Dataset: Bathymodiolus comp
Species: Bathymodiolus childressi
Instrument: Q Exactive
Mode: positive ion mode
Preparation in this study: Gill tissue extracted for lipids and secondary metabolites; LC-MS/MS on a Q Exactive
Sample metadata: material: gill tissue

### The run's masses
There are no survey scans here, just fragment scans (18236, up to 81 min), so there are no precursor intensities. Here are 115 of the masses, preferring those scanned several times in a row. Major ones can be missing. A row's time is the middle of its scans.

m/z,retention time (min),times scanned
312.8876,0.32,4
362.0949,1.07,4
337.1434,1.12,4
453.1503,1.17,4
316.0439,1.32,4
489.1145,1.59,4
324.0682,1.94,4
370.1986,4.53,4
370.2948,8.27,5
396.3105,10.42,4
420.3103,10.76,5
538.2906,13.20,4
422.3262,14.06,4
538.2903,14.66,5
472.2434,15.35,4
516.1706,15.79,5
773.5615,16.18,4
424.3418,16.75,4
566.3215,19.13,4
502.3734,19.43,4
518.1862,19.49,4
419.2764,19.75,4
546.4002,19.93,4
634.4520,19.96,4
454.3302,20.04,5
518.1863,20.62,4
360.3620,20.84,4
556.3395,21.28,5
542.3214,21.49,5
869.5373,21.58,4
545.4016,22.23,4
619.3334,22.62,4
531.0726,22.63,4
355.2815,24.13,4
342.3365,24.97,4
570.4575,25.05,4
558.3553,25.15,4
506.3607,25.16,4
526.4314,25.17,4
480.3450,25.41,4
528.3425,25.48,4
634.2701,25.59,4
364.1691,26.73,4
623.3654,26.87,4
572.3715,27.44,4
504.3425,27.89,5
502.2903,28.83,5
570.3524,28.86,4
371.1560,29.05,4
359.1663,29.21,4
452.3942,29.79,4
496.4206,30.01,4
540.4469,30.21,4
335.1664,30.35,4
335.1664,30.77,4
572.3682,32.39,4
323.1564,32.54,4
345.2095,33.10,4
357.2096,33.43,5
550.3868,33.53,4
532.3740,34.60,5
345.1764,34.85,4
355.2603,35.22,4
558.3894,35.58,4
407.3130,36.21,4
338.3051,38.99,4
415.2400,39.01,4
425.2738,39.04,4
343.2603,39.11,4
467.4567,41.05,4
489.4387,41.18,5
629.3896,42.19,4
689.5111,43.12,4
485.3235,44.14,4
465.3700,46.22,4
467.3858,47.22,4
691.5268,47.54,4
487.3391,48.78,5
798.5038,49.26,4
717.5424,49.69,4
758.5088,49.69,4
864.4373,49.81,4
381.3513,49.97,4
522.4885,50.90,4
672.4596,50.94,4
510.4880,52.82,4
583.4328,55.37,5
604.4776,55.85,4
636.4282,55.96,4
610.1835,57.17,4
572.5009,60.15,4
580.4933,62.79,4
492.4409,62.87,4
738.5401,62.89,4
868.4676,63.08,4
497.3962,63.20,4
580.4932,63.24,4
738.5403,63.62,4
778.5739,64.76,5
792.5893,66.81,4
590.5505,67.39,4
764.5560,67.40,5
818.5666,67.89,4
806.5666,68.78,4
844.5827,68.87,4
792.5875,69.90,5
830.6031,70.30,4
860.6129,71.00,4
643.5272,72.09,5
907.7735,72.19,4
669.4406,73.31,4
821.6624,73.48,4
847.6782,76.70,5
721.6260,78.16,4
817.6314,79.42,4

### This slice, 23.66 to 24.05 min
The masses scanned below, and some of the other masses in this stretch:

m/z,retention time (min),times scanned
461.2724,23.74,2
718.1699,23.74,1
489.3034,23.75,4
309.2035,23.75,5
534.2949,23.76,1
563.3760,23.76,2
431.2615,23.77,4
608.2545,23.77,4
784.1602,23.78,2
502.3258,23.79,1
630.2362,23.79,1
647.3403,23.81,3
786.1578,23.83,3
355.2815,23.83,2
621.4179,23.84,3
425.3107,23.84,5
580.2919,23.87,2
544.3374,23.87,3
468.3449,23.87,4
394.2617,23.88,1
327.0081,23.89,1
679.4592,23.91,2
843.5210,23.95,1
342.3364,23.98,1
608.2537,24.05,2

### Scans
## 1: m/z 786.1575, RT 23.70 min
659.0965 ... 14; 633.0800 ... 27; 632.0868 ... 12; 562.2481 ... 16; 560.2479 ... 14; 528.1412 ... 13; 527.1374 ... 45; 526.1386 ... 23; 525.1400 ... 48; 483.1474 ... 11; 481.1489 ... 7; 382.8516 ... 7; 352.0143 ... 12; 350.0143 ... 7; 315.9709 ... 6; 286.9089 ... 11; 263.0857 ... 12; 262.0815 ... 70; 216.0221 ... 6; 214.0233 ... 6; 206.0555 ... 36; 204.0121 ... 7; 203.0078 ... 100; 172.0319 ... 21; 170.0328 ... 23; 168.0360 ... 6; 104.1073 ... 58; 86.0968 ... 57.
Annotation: By mass alone: 104.1073 C5H14NO+, 86.0968 C5H12N+. Often a marker: 104.1073 (choline), 86.0968 (leucine or isoleucine immonium); isomers are possible. Formula: undetermined. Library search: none.

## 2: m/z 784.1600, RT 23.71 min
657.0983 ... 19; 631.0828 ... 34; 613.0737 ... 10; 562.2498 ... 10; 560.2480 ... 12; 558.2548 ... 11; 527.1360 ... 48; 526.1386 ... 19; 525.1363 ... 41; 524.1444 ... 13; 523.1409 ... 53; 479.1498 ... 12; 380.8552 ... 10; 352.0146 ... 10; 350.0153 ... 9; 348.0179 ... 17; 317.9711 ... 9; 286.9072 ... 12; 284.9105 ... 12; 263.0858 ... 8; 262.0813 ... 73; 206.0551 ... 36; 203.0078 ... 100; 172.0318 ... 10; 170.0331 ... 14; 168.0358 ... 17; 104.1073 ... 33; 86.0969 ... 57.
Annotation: By mass alone: 104.1073 C5H14NO+, 86.0969 C5H12N+. Often a marker: 104.1073 (choline), 86.0969 (leucine or isoleucine immonium); isomers are possible. Formula: undetermined. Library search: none.

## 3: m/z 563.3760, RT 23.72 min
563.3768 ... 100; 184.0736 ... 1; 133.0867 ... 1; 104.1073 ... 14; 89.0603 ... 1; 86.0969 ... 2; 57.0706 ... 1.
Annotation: By mass alone: 104.1073 C5H14NO+, 86.0969 C5H12N+, 57.0706 C4H9+. Often a marker: 104.1073 (choline); isomers are possible. Formula: undetermined. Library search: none.

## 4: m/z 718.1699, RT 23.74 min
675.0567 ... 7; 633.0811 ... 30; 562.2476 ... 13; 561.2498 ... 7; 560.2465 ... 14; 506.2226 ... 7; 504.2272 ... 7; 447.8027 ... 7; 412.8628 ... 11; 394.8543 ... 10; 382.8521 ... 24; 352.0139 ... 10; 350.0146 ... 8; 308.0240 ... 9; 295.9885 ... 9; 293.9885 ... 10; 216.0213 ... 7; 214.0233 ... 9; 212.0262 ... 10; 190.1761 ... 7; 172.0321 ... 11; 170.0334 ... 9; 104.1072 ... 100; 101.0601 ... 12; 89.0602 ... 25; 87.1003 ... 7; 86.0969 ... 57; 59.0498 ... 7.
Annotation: By mass alone: 104.1072 C5H14NO+, 101.0601 C5H9O2+, 89.0602 C4H9O2+, 86.0969 C5H12N+, 59.0498 C3H7O+. Often a marker: 104.1072 (choline), 89.0602 (polyethylene glycol unit), 86.0969 (leucine or isoleucine immonium); isomers are possible. Formula: undetermined. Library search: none.

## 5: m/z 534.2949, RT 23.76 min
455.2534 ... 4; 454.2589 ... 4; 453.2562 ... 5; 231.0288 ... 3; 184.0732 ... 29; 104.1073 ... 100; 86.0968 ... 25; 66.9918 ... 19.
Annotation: A weak lead: LPC 16:0, C24H50NO7P, [M+K]+. (p = 0.54).
Annotated peaks:
  86.0968 = C5H12N+
  104.1073 = C5H14NO+

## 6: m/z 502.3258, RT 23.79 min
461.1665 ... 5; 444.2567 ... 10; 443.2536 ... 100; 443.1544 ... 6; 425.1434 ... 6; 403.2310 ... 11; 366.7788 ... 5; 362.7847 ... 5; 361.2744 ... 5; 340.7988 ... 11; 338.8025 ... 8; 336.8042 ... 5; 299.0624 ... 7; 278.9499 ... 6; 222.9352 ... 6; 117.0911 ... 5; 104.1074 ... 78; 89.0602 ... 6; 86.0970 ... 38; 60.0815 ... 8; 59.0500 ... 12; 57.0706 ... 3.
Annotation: C24H50NNaO6P+; most likely C24H50NO6P as [M+Na]+. No structure assigned. (p = 0.93). Likely class: Glycerophospholipids.
Annotated peaks:
  59.0500 = C3H7O+
  60.0815 = C3H10N+
  86.0970 = C5H12N+
  104.1074 = C5H14NO+
  117.0911 = C6H13O2+
  361.2744 = C23H37O3+
  443.2536 = C21H41NaO6P+ loss of C3H9N

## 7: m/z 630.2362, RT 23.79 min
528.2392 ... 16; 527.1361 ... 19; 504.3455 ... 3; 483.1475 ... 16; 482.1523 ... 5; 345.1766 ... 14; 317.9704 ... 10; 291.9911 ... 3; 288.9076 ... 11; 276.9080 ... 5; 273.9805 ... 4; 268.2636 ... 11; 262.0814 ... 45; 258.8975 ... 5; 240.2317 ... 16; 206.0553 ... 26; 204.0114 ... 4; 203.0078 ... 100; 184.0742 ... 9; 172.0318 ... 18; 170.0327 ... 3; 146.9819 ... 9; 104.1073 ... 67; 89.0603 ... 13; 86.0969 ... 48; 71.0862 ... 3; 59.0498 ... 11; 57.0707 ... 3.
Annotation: By mass alone: 104.1073 C5H14NO+, 89.0603 C4H9O2+, 86.0969 C5H12N+, 59.0498 C3H7O+. Often a marker: 104.1073 (choline); isomers are possible. Formula: undetermined. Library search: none.

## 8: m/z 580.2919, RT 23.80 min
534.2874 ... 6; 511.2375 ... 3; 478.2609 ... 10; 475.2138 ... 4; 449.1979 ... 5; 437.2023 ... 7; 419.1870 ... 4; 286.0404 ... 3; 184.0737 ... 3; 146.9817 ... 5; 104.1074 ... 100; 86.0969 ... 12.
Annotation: By mass alone: 104.1074 C5H14NO+, 86.0969 C5H12N+. Often a marker: 104.1074 (choline); isomers are possible. Formula: undetermined. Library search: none.

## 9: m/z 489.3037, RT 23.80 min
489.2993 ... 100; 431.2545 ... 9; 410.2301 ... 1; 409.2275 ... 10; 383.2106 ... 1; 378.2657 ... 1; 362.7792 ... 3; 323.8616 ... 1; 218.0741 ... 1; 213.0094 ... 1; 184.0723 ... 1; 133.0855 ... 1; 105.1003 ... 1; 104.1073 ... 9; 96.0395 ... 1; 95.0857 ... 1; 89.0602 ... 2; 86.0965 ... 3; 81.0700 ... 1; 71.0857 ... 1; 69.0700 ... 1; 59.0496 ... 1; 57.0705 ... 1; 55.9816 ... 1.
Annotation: By mass alone: 104.1073 C5H14NO+, 95.0857 C7H11+, 89.0602 C4H9O2+, 86.0965 C5H12N+, 81.0700 C6H9+, 71.0857 C5H11+, 69.0700 C5H9+, 59.0496 C3H7O+, 57.0705 C4H9+. Often a marker: 104.1073 (choline), 89.0602 (polyethylene glycol unit); isomers are possible. Formula: undetermined. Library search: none.

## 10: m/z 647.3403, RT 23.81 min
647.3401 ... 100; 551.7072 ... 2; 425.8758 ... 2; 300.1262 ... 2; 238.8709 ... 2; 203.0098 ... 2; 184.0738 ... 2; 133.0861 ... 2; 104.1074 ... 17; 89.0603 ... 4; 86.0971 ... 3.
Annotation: By mass alone: 133.0861 C6H13O3+, 104.1074 C5H14NO+, 89.0603 C4H9O2+, 86.0971 C5H12N+. Often a marker: 104.1074 (choline), 89.0603 (polyethylene glycol unit); isomers are possible. Formula: undetermined. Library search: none.

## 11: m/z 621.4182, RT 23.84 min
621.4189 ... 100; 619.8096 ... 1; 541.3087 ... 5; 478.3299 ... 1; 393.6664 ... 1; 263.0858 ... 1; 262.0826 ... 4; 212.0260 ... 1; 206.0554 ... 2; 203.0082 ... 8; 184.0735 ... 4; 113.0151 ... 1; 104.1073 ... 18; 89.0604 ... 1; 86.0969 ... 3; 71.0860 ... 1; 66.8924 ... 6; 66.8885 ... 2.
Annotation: By mass alone: 104.1073 C5H14NO+, 89.0604 C4H9O2+, 86.0969 C5H12N+. Often a marker: 104.1073 (choline); isomers are possible. Formula: undetermined. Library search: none.

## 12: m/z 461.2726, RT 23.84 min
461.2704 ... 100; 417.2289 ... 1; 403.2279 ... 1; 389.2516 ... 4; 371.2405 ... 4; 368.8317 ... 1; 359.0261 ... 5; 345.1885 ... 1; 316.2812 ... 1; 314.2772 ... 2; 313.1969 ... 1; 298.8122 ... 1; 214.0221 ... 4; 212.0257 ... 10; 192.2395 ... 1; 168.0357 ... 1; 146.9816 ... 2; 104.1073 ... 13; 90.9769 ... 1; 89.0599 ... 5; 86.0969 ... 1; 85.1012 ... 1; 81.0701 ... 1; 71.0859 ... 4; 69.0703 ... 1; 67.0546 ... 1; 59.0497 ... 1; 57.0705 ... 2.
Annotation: By mass alone: 104.1073 C5H14NO+, 89.0599 C4H9O2+, 86.0969 C5H12N+, 85.1012 C6H13+, 81.0701 C6H9+, 71.0859 C5H11+, 69.0703 C5H9+, 67.0546 C5H7+, 59.0497 C3H7O+, 57.0705 C4H9+. Often a marker: 104.1073 (choline), 89.0599 (polyethylene glycol unit); isomers are possible. Formula: undetermined. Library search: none.

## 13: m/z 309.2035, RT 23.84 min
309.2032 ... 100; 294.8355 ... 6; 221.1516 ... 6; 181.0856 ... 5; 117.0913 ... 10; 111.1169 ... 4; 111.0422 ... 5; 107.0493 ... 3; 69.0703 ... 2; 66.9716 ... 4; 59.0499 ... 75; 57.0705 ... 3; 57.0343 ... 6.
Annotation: [M+Na]+ of C16H30O4; best candidate, uncertain: 2,2,4-Trimethyl-1,3-pentadienol diisobutyrate, CC(C)C(=O)OCC(C)(C)C(OC(=O)C(C)C)C(C)C. (p = 0.52).
Candidates for C16H30O4 [M+Na]+, with the chance of each:
  2,2,4-Trimethyl-1,3-pentadienol diisobutyrate, CC(C)C(=O)OCC(C)(C)C(OC(=O)C(C)C)C(C)C: 52%
  other: 48%
Annotated peaks:
  57.0343 = C3H5O+
  57.0705 = C4H9+
  59.0499 = C3H7O+
  111.0422 = C4H8NaO2+
  111.1169 = C8H15+
  117.0913 = C6H13O2+
  221.1516 = C12H22NaO2+ loss of C4H8O2
  309.2032 = precursor

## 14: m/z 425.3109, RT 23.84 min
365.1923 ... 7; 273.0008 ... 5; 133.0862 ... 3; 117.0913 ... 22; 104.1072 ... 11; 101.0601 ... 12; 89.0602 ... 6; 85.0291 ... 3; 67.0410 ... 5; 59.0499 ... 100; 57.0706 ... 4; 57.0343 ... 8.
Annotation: [M+H]+ of C21H44O8; best candidate, uncertain: PPG (7), CC(O)COC(C)COC(C)COC(C)COC(C)COC(C)COC(C)CO. (p = 0.70). Likely class: Organooxygen compounds.
Candidates for C21H44O8 [M+H]+, with the chance of each:
  PPG (7), CC(O)COC(C)COC(C)COC(C)COC(C)COC(C)COC(C)CO: 70%
  other: 30%
Annotated peaks:
  57.0343 = C3H5O+
  57.0706 = C4H9+
  59.0499 = C3H7O+
  89.0602 = C4H9O2+
  101.0601 = C5H9O2+
  117.0913 = C6H13O2+

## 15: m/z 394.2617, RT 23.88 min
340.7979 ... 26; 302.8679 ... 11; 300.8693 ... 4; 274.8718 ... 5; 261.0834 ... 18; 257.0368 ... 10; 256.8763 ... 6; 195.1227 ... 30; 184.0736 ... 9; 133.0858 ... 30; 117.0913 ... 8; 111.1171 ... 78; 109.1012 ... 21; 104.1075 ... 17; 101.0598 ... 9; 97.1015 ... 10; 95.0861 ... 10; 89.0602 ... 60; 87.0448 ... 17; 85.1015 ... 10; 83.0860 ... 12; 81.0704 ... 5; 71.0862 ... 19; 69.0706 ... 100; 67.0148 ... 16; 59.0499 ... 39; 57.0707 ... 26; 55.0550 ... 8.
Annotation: Ranked ion formulas (unconfirmed): C19H40NO5S+ 0.72. If right, neutral C19H39NO5S, [M+H]+. Under C19H40NO5S+: fragment formulas: 195.1227 C8H19O5+, 117.0913 C6H13O2+, 111.1171 C8H15+, 109.1012 C8H13+, 104.1075 C5H14NO+, 101.0598 C5H9O2+, 97.1015 C7H13+, 95.0861 C7H11+, 87.0448 C4H7O2+, 85.1015 C6H13+, 83.0860 C6H11+, 81.0704 C6H9+, 71.0862 C5H11+, 69.0706 C5H9+, 59.0499 C3H7O+, 57.0707 C4H9+, 55.0550 C4H7+. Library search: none.

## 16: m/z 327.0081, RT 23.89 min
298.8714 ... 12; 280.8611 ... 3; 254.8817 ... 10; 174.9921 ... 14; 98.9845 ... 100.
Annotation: Ion formula probably C9H19Cl3O4P+. (p = 0.66). Likely class: Organic phosphoric acids and derivatives.
Candidates for C9H18Cl3O4P [M+H]+, with the chance of each:
  Tris(1-chloro-2-propyl)phosphate, CC(CCl)OP(=O)(OC(C)CCl)OC(C)CCl: 22%
  other: 78%

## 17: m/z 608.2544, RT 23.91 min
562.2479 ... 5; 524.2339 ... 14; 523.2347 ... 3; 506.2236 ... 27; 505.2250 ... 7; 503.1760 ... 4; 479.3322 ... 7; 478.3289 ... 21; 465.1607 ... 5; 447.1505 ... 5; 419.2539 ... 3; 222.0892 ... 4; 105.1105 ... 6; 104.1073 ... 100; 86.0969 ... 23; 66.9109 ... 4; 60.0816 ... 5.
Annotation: By mass alone: 104.1073 C5H14NO+, 86.0969 C5H12N+. Often a marker: 104.1073 (choline); isomers are possible. Formula: undetermined. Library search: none.

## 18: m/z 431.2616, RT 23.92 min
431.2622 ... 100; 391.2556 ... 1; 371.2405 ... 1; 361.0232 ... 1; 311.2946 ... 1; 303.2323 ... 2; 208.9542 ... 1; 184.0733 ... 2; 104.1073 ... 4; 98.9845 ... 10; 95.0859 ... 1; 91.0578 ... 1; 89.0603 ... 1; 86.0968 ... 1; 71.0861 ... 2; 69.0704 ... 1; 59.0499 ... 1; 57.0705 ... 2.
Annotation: By mass alone: 104.1073 C5H14NO+, 95.0859 C7H11+, 89.0603 C4H9O2+, 86.0968 C5H12N+, 71.0861 C5H11+, 69.0704 C5H9+, 59.0499 C3H7O+, 57.0705 C4H9+. Often a marker: 104.1073 (choline); isomers are possible. Formula: undetermined. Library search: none.

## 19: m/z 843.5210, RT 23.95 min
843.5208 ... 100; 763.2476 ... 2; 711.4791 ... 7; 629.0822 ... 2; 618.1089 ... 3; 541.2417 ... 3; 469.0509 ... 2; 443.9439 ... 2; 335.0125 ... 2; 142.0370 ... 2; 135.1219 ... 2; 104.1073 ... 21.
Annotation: C43H75N2O14+; most likely C43H74N2O14 as [M+H]+. No structure assigned. (p = 0.74).
Candidates for C43H74N2O14 [M+H]+, with the chance of each:
  Spiramycin, COC1C(O)CC(=O)OC(C)CC=CC=CC(OC2CCC(N(C)C)C(C)O2)C(C)CC(CC=O)C1OC1OC(C)C(OC2CC(C)(O)C(O)C(C)O2)C(N(C)C)C1O: 15%
  other: 85%
Annotated peaks:
  104.1073 = C5H14NO+
  541.2417 = C25H37N2O11+
  843.5208 = precursor

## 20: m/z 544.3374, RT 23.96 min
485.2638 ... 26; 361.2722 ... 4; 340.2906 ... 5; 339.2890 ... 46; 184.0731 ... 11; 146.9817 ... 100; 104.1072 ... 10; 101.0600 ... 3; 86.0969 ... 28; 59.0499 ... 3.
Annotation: Likely the lipid LPC 18:1 (C26H52NO7P, [M+Na]+). (p = 0.89).
Annotated peaks:
  86.0969 = C5H12N+
  104.1072 = C5H14NO+
  146.9817 = C2H5NaO4P+
  339.2890 = C19H40NaO3+
  485.2638 = C23H43NaO7P+ loss of C3H9N

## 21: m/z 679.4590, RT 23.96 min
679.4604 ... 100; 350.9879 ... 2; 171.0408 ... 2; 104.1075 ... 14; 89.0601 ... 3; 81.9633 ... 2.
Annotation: Ion formula probably C33H68NaO12+. This ion alone may not settle the call.

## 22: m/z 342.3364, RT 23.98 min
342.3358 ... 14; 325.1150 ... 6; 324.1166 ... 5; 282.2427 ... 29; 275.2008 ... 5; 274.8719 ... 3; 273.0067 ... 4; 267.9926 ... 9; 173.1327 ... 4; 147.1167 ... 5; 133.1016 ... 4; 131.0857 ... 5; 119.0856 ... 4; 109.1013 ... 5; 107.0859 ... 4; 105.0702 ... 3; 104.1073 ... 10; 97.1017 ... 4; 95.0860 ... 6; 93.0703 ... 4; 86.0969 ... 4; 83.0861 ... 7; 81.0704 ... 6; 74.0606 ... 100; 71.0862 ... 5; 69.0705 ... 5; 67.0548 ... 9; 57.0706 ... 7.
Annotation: C21H44NO2+; most likely C21H43NO2 as [M+H]+. No structure assigned. (p = 0.81).
Annotated peaks:
  57.0706 = C4H9+
  67.0548 = C5H7+
  69.0705 = C5H9+
  71.0862 = C5H11+
  74.0606 = C3H8NO+
  81.0704 = C6H9+
  83.0861 = C6H11+
  93.0703 = C7H9+
  95.0860 = C7H11+
  97.1017 = C7H13+
  104.1073 = C5H14NO+
  109.1013 = C8H13+
  119.0856 = C9H11+
  147.1167 = C11H15+
  342.3358 = precursor

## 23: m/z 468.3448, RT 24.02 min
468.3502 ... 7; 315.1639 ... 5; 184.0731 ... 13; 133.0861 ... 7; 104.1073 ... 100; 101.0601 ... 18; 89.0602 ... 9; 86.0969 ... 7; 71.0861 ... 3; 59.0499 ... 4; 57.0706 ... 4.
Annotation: Likely the lipid LPC O-15:0 (C23H50NO6P, [M+H]+). (p = 0.86).
Annotated peaks:
  59.0499 = C3H7O+
  86.0969 = C5H12N+
  101.0601 = C5H9O2+
  104.1073 = C5H14NO+
  184.0731 = C5H15NO4P+
  468.3502 = precursor

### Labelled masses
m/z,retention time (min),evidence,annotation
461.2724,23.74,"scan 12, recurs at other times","unlabelled (perhaps background, or a peak's tail)"
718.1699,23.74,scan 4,unlabelled
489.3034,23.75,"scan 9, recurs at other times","unlabelled (perhaps background, or a peak's tail)"
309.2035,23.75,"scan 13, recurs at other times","tentatively 2,2,4-Trimethyl-1,3-pentadienol diisobutyrate, C16H30O4 [M+Na]+, usually a lab contaminant (perhaps background, or a peak's tail)"
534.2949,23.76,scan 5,"tentatively LPC 16:0, C24H50NO7P [M+K]+"
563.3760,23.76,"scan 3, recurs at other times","unlabelled (perhaps background, or a peak's tail)"
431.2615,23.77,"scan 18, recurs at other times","unlabelled (perhaps background, or a peak's tail)"
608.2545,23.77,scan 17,unlabelled
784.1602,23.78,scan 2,unlabelled
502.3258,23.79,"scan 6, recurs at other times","probably C24H50NO6P [M+Na]+ (perhaps background, or a peak's tail)"
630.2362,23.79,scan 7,unlabelled
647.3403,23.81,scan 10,unlabelled
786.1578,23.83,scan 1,unlabelled
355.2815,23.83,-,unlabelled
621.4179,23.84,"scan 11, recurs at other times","unlabelled (perhaps background, or a peak's tail)"
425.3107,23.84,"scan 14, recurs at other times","tentatively PPG (7), C21H44O8 [M+H]+, usually a lab contaminant (perhaps background, or a peak's tail)"
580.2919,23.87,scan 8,unlabelled
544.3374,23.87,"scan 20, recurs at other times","likely LPC 18:1, C26H52NO7P [M+Na]+ (perhaps background, or a peak's tail)"
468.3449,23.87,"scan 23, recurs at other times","likely LPC O-15:0, C23H50NO6P [M+H]+ (perhaps background, or a peak's tail)"
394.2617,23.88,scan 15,unlabelled
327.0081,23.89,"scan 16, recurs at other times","tentatively C9H19Cl3O4P+ (perhaps background, or a peak's tail)"
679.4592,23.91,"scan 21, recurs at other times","tentatively C33H68NaO12+ (perhaps background, or a peak's tail)"
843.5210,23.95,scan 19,probably C43H74N2O14 [M+H]+
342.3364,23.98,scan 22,probably C21H43NO2 [M+H]+
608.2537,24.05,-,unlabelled